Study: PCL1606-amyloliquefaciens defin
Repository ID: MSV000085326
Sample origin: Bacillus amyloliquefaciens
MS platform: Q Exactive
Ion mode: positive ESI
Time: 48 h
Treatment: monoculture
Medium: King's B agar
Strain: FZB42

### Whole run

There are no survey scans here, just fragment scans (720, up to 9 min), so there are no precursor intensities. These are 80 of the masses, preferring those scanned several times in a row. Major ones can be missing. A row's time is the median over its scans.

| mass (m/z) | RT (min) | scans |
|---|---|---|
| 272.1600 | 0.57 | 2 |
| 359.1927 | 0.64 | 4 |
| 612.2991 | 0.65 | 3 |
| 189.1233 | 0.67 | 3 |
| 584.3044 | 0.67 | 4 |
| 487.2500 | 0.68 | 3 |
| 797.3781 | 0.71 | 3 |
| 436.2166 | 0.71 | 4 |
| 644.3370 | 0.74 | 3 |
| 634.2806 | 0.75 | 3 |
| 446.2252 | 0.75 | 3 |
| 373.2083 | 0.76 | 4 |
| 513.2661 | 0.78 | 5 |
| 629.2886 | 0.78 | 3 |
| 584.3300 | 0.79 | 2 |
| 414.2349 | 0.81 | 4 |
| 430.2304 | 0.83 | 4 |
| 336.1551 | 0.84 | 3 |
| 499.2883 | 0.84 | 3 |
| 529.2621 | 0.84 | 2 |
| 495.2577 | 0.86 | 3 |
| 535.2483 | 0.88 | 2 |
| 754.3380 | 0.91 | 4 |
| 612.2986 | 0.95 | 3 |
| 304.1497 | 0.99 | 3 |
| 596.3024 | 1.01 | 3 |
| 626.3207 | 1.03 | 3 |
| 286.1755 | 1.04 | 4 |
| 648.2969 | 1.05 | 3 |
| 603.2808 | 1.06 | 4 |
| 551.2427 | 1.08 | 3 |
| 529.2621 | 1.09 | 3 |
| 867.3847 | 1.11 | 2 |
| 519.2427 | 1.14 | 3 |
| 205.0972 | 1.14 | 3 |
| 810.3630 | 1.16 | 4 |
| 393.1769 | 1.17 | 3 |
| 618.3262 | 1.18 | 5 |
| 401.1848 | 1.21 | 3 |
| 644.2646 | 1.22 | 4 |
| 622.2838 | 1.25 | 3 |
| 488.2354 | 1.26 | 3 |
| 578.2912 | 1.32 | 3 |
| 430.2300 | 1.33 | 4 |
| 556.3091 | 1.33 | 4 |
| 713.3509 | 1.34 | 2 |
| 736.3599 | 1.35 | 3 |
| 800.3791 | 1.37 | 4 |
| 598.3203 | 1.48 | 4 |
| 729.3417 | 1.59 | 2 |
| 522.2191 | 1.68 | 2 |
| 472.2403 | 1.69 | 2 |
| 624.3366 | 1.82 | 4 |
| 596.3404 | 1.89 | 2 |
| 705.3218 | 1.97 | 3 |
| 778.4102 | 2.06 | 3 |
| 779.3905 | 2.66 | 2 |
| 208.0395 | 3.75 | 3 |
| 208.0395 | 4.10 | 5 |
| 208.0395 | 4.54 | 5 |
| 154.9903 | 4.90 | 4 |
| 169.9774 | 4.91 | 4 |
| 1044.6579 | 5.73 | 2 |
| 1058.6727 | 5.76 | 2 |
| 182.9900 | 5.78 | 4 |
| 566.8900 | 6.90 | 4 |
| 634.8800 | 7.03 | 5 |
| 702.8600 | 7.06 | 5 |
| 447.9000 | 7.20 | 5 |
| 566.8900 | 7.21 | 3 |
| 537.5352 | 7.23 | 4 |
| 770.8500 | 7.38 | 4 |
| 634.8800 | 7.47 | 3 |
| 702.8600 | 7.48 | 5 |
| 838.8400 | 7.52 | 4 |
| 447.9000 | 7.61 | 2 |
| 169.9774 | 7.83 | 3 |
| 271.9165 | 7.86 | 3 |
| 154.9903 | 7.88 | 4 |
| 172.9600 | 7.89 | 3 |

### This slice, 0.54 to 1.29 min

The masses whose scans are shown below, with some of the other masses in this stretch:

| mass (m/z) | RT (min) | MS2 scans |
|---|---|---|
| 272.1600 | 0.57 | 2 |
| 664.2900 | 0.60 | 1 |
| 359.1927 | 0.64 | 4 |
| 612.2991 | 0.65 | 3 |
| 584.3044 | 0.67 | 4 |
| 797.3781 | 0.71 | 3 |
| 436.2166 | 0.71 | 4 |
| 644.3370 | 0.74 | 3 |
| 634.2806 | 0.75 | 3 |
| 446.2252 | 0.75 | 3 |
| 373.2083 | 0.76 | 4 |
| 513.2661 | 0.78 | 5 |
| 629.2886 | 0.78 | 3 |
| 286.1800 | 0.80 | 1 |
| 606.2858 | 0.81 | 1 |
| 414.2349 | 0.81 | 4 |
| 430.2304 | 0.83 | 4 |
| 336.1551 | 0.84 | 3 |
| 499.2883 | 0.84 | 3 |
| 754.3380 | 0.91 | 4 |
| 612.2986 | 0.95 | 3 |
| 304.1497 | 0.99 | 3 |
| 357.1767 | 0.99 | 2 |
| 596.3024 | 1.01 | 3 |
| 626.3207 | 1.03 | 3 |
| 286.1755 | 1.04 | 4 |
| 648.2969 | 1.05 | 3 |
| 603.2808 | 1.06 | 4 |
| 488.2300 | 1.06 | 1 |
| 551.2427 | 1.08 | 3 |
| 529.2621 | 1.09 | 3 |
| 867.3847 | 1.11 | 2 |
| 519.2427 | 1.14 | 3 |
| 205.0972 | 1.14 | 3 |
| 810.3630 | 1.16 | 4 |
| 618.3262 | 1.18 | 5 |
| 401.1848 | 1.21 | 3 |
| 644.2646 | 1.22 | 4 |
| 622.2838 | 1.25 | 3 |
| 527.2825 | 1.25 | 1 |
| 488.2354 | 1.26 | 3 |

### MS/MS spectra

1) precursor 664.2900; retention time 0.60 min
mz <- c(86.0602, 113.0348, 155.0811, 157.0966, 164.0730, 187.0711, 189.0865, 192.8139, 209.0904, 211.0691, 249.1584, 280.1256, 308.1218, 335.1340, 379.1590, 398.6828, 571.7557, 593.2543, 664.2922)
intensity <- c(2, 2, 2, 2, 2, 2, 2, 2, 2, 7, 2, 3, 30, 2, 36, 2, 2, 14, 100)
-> C27H43N7NaO11+; most likely C27H43N7O11 as [M+Na]+. No structure assigned. This ion alone may not settle the call. Estimated probability 0.86.
Annotated peaks:
- 86.0602 = C4H8NO+
- 113.0348 = C4H5N2O2+
- 155.0811 = C7H11N2O2+
- 157.0966 = C7H13N2O2+
- 209.0904 = C8H14N2NaO3+
- 211.0691 = C7H12N2NaO4+
- 664.2922 = C27H43N7NaO11+ precursor

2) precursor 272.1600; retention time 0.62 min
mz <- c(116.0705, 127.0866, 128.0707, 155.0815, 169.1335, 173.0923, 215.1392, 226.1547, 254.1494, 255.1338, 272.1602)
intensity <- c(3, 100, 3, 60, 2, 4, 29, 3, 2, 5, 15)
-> [M+H]+ of C12H21N3O4; probably Gly-Pro-Val, CC(C)C(NC(=O)C1CCCN1C(=O)CN)C(=O)O or a near isomer. Estimated probability 0.74. Class: Polypeptides.
Annotated peaks:
- 127.0866 = C6H11N2O+ (loss of C6H11NO3)
- 155.0815 = C7H11N2O2+ (loss of C5H11NO2)
- 215.1392 = C10H19N2O3+ (loss of C2H3NO)
- 255.1338 = C12H19N2O4+ (loss of NH3)
- 272.1602 = C12H22N3O4+ precursor

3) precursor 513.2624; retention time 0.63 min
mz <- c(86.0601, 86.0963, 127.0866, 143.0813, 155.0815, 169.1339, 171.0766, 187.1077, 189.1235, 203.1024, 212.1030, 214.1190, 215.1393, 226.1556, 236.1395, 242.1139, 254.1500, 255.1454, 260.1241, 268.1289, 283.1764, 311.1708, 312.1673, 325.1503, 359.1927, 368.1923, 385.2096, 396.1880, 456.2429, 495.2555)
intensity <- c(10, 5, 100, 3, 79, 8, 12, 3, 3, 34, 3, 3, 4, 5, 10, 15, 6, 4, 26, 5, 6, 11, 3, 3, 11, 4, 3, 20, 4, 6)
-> Small ions: 171.0766 C7H11N2O3+, 169.1339 C9H17N2O+, 155.0815 C7H11N2O2+, 127.0866 C6H11N2O+, 86.0601 C4H8NO+.

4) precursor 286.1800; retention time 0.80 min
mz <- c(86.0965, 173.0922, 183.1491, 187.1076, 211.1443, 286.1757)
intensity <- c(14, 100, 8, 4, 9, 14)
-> Small ions: 86.0965 C5H12N+.

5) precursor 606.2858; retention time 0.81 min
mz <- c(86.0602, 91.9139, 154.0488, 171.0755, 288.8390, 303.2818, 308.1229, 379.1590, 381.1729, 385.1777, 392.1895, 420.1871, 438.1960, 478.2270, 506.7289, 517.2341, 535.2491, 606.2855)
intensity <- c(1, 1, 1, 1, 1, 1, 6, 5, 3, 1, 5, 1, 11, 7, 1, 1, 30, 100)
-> Best ion formula, uncertain: C25H41N7NaO9+. Estimated probability 0.60.

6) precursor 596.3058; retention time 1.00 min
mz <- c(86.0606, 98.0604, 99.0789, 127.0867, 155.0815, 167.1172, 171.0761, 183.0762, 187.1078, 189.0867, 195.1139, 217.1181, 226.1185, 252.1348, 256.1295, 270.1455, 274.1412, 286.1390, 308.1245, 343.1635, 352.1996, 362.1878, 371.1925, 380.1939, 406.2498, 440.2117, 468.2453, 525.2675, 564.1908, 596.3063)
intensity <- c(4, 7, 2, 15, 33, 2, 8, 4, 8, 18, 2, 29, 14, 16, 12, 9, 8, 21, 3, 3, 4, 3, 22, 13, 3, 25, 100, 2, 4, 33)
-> C26H42N7O9+; most likely C26H41N7O9 as [M+H]+. No structure assigned. Estimated probability 0.91. Class: Polypeptides. This scan alone may not settle the call.
Annotated peaks:
- 98.0604 = C5H8NO+
- 127.0867 = C6H11N2O+
- 155.0815 = C7H11N2O2+
- 171.0761 = C7H11N2O3+
- 187.1078 = C8H15N2O3+
- 189.0867 = C7H13N2O4+
- 217.1181 = C9H17N2O4+
- 226.1185 = C10H16N3O3+
- 252.1348 = C12H18N3O3+
- 286.1390 = C12H20N3O5+
- 371.1925 = C16H27N4O6+
- 380.1939 = C17H26N5O5+
- 440.2117 = C14H30N7O9+ (loss of C12H12)
- 468.2453 = C21H34N5O7+ (loss of C5H8N2O2)
- 596.3063 = C26H42N7O9+ precursor
Candidates for C26H41N7O9 [M+H]+, with the chance of each:
- 0.12 CC(N)C(=O)NCC(=O)N1CCCC1C(=O)N1CCCC1C(=O)NCC(=O)N1CCCC1C(=O)NC(C(=O)O)C(C)O (in silico)
- 0.88 something else

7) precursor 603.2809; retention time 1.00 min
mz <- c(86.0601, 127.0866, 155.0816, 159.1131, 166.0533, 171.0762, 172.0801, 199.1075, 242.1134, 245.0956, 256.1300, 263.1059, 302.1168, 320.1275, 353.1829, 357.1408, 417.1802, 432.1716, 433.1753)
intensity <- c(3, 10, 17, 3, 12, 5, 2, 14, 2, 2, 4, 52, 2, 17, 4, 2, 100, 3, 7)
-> C25H43N6O9S+; most likely C25H42N6O9S as [M+H]+. No structure assigned. Estimated probability 0.75. Class: Polypeptides.
Annotated peaks:
- 127.0866 = C6H11N2O+
- 155.0816 = C7H11N2O2+
- 166.0533 = C5H12NO3S+
- 171.0762 = C7H11N2O3+
- 199.1075 = C9H15N2O3+
- 353.1829 = C16H25N4O5+
- 417.1802 = C17H29N4O6S+ (loss of C8H14N2O3)
- 433.1753 = C17H29N4O7S+ (loss of C8H14N2O2)

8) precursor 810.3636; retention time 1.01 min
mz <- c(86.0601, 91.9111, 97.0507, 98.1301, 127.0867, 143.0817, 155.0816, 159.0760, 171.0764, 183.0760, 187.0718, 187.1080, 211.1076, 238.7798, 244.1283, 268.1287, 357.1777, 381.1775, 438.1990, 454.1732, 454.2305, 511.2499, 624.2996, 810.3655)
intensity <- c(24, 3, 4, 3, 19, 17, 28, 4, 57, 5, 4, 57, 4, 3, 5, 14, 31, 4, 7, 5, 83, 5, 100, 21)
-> C34H52N9O14+; most likely C34H51N9O14 as [M+H]+. No structure assigned. Estimated probability 0.75.
Annotated peaks:
- 86.0601 = C4H8NO+
- 127.0867 = C6H11N2O+
- 143.0817 = C6H11N2O2+
- 155.0816 = C7H11N2O2+
- 171.0764 = C7H11N2O3+
- 183.0760 = C8H11N2O3+
- 187.1080 = C8H15N2O3+
- 268.1287 = C12H18N3O4+
- 810.3655 = C34H52N9O14+ precursor
Candidates for C34H51N9O14 [M+H]+, with the chance of each:
- 0.14 CC(NC(=O)C1CCCN1C(=O)CNC(=O)C1CC(O)CN1C(=O)C1CCCN1C(=O)CNC(=O)C1CC(O)CN1C(=O)C(CCC(=O)O)NC(=O)CN)C(=O)O (in silico)
- 0.86 something else

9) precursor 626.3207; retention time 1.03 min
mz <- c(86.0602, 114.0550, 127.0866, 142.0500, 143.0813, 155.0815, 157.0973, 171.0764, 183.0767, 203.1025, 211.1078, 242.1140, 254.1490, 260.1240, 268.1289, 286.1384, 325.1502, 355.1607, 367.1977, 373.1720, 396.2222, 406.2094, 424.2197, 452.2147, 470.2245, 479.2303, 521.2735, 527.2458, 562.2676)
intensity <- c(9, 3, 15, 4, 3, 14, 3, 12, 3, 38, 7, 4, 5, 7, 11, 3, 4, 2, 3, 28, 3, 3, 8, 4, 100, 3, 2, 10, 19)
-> Small ions: 171.0764 C7H11N2O3+, 155.0815 C7H11N2O2+, 127.0866 C6H11N2O+, 86.0602 C4H8NO+.

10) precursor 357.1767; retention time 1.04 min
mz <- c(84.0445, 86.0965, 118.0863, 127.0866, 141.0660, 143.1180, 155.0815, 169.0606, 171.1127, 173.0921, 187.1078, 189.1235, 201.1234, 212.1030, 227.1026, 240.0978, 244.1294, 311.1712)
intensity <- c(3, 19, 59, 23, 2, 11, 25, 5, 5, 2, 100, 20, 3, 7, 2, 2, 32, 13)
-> Best ion formula, uncertain: C15H25N4O6+. Estimated probability 0.70.
Annotated peaks:
- 86.0965 = C5H12N+
- 118.0863 = C5H12NO2+
- 127.0866 = C6H11N2O+
- 143.1180 = C7H15N2O+
- 155.0815 = C7H11N2O2+
- 169.0606 = C7H9N2O3+ (loss of C8H16N2O3)
- 171.1127 = C8H15N2O2+ (loss of C7H10N2O4)
- 187.1078 = C8H15N2O3+ (loss of C7H10N2O3)
- 189.1235 = C8H17N2O3+ (loss of C7H8N2O3)
- 212.1030 = C9H14N3O3+ (loss of C6H11NO3)
- 244.1294 = C10H18N3O4+ (loss of C5H7NO2)
- 311.1712 = C14H23N4O4+ (loss of CH2O2)

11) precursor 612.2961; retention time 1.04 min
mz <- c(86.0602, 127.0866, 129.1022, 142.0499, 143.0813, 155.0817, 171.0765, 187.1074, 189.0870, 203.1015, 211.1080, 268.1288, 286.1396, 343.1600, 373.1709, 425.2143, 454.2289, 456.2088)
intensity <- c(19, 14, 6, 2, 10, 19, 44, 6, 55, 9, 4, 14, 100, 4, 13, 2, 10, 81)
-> Small ions: 171.0765 C7H11N2O3+, 155.0817 C7H11N2O2+, 143.0813 C6H11N2O2+, 127.0866 C6H11N2O+, 86.0602 C4H8NO+.

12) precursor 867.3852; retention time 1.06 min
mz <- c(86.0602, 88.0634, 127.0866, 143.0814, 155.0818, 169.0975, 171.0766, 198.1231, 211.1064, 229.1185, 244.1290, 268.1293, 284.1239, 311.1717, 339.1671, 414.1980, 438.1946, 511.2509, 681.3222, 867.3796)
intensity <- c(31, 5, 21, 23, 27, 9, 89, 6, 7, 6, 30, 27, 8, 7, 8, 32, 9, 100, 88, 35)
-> Best ion formula, uncertain: C36H55N10O15+. Estimated probability 0.54.
Annotated peaks:
- 86.0602 = C4H8NO+
- 127.0866 = C6H11N2O+
- 143.0814 = C6H11N2O2+
- 155.0818 = C7H11N2O2+
- 169.0975 = C8H13N2O2+
- 171.0766 = C7H11N2O3+
- 198.1231 = C9H16N3O2+
- 229.1185 = C10H17N2O4+
- 244.1290 = C10H18N3O4+
- 268.1293 = C12H18N3O4+
- 284.1239 = C12H18N3O5+
- 867.3796 = C36H55N10O15+ precursor

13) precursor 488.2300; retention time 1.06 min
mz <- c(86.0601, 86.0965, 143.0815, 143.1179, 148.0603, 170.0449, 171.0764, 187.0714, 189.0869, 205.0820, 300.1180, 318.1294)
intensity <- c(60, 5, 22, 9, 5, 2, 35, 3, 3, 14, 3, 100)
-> Small ions: 171.0764 C7H11N2O3+, 143.1179 C7H15N2O+, 143.0815 C6H11N2O2+, 86.0601 C4H8NO+.

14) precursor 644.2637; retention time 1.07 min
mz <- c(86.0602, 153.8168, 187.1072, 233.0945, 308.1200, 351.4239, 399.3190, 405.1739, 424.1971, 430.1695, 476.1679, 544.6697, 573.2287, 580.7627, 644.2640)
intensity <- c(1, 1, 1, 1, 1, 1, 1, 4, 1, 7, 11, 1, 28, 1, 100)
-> C27H39N7NaO10+; most likely C27H39N7O10 as [M+Na]+. No structure assigned. This ion alone may not settle the call. Estimated probability 0.76.
Annotated peaks:
- 86.0602 = C4H8NO+
- 187.1072 = C8H15N2O3+
- 233.0945 = C15H14NaO+
- 308.1200 = C9H18N5O7+
- 644.2640 = C27H39N7NaO10+ precursor

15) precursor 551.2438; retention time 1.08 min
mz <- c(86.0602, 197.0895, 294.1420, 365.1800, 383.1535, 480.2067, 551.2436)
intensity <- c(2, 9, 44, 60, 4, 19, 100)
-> Best ion formula, uncertain: C22H36N6NaO9+. Estimated probability 0.52.
Annotated peaks:
- 197.0895 = C7H14N2NaO3+
- 480.2067 = C19H31N5NaO8+ (loss of C3H5NO)
- 551.2436 = C22H36N6NaO9+ precursor

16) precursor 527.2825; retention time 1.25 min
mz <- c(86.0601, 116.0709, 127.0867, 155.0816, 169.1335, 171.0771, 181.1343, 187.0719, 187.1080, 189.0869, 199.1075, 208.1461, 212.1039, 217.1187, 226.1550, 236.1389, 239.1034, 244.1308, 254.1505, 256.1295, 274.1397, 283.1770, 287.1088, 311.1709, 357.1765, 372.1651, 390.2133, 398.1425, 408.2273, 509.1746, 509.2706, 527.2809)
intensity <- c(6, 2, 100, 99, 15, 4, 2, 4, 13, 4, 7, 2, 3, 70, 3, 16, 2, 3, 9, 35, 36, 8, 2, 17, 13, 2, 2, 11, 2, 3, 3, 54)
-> C23H39N6O8+; most likely C23H38N6O8 as [M+H]+. No structure assigned. Estimated probability 0.90. Class: Polypeptides.
Annotated peaks:
- 86.0601 = C4H8NO+
- 127.0867 = C6H11N2O+
- 155.0816 = C7H11N2O2+
- 169.1335 = C9H17N2O+
- 187.1080 = C8H15N2O3+
- 199.1075 = C9H15N2O3+
- 236.1389 = C12H18N3O2+
- 254.1505 = C12H20N3O3+
- 256.1295 = C11H18N3O4+
- 274.1397 = C11H20N3O5+
- 283.1770 = C13H23N4O3+
- 357.1765 = C15H25N4O6+ (loss of C8H14N2O2)
- 398.1425 = C16H22N4O8+•
- 527.2809 = C23H39N6O8+ precursor
Candidates for C23H38N6O8 [M+H]+, with the chance of each:
- 0.11 CC(C)C(NC(=O)C1CCCN1C(=O)CN)C(=O)NCC(=O)N1CCCC1C(=O)NC(C(=O)O)C(C)O (in silico)
- 0.89 something else

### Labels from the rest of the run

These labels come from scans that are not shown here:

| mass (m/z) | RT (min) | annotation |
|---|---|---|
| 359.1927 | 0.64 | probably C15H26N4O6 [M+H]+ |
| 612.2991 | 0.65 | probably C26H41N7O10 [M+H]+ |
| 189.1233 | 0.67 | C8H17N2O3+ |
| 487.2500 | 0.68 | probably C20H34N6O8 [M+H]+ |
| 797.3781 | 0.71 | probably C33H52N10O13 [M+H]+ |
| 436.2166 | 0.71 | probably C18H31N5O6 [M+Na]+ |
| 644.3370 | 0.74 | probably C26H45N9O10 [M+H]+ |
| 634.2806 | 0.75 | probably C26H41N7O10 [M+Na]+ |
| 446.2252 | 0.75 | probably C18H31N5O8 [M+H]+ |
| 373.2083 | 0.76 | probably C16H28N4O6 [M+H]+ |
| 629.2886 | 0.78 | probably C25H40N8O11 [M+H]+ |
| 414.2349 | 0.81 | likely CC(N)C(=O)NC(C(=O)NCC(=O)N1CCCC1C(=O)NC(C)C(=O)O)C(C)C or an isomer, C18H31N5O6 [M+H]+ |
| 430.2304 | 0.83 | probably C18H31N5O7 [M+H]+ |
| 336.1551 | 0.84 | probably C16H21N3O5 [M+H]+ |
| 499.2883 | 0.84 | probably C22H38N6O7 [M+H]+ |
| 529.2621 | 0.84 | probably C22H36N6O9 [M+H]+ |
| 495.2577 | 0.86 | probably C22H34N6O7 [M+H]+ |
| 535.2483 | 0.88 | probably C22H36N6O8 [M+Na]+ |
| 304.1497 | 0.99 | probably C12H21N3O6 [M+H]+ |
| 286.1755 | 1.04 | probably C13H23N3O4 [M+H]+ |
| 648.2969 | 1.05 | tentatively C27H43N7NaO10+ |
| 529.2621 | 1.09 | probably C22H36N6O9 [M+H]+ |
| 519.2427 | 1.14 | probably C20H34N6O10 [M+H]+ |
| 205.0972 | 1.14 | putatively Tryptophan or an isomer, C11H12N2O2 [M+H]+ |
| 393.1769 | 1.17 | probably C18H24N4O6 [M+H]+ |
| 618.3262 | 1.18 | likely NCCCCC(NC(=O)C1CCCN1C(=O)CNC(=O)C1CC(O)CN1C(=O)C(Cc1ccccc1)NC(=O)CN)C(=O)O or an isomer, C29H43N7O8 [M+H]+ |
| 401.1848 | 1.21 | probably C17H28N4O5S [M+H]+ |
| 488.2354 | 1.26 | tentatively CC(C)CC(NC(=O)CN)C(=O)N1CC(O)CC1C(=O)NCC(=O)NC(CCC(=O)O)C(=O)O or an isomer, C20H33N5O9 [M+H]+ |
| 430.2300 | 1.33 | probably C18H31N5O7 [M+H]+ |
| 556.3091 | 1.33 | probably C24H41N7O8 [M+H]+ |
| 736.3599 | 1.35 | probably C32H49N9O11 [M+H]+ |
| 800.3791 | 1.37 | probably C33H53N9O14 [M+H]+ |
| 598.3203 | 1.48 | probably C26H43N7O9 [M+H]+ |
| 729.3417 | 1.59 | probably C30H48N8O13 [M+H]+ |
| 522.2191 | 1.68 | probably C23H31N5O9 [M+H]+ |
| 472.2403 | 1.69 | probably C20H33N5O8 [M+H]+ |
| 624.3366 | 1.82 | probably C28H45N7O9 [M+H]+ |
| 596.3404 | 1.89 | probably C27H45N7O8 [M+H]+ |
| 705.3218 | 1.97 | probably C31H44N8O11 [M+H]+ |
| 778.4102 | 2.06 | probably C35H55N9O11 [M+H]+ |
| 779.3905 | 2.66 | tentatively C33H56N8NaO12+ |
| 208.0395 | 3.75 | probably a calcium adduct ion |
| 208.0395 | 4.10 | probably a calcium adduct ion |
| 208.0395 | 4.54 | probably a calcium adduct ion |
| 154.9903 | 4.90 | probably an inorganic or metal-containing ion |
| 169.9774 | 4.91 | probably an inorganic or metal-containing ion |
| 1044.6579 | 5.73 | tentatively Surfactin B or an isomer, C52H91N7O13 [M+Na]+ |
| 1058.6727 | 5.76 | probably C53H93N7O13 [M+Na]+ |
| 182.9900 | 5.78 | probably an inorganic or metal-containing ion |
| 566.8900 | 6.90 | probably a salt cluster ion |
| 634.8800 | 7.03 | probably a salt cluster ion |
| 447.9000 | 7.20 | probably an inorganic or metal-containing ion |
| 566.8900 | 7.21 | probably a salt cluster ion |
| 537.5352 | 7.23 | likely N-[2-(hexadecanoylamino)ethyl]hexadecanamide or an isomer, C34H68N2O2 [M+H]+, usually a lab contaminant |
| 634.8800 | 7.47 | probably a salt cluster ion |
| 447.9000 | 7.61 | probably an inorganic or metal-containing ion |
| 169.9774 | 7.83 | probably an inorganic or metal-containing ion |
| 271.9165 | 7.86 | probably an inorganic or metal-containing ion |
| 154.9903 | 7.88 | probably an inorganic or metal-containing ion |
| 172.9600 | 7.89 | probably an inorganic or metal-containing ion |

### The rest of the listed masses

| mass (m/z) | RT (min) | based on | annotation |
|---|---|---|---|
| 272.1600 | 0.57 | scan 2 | likely Gly-Pro-Val or an isomer, C12H21N3O4 [M+H]+ |
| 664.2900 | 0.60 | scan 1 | probably C27H43N7O11 [M+Na]+ |
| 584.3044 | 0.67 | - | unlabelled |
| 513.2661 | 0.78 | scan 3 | unlabelled |
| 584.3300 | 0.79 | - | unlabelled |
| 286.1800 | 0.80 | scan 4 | unlabelled |
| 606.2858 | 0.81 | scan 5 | tentatively C25H41N7NaO9+ |
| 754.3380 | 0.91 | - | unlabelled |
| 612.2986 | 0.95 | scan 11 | unlabelled |
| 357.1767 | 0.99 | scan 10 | tentatively C15H25N4O6+ |
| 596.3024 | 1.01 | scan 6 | probably C26H41N7O9 [M+H]+ |
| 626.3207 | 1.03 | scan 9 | unlabelled |
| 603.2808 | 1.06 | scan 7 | probably C25H42N6O9S [M+H]+ |
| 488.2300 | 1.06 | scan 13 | unlabelled |
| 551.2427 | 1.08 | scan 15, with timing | probably [M+Na]+ of the molecule that gives 529.2621 (C22H36N6O9) |
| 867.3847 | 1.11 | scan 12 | tentatively C36H55N10O15+ |
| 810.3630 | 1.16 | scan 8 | probably C34H51N9O14 [M+H]+ |
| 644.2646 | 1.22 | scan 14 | probably C27H39N7O10 [M+Na]+ |
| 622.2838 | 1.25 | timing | probably [M+H]+ of the molecule that gives 644.2646 (C27H39N7O10) |
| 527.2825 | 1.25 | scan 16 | probably C23H38N6O8 [M+H]+ |
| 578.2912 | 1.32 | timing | probably [M+Na]+ of the molecule that gives 556.3091 (C24H41N7O8) |
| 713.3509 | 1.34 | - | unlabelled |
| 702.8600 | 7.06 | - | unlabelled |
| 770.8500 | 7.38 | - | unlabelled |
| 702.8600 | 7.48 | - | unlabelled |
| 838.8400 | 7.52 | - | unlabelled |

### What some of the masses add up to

- At 1.09 min, 2 masses probably come from one molecule, C22H36N6O9: 529.2621 [M+H]+ and 551.2427 [M+Na]+.
- At 1.22 min, 2 masses probably come from one molecule, C27H39N7O10: 644.2646 [M+Na]+ and 622.2838 [M+H]+.
- At 1.33 min, 2 masses probably come from one molecule, C24H41N7O8: 556.3091 [M+H]+ and 578.2912 [M+Na]+.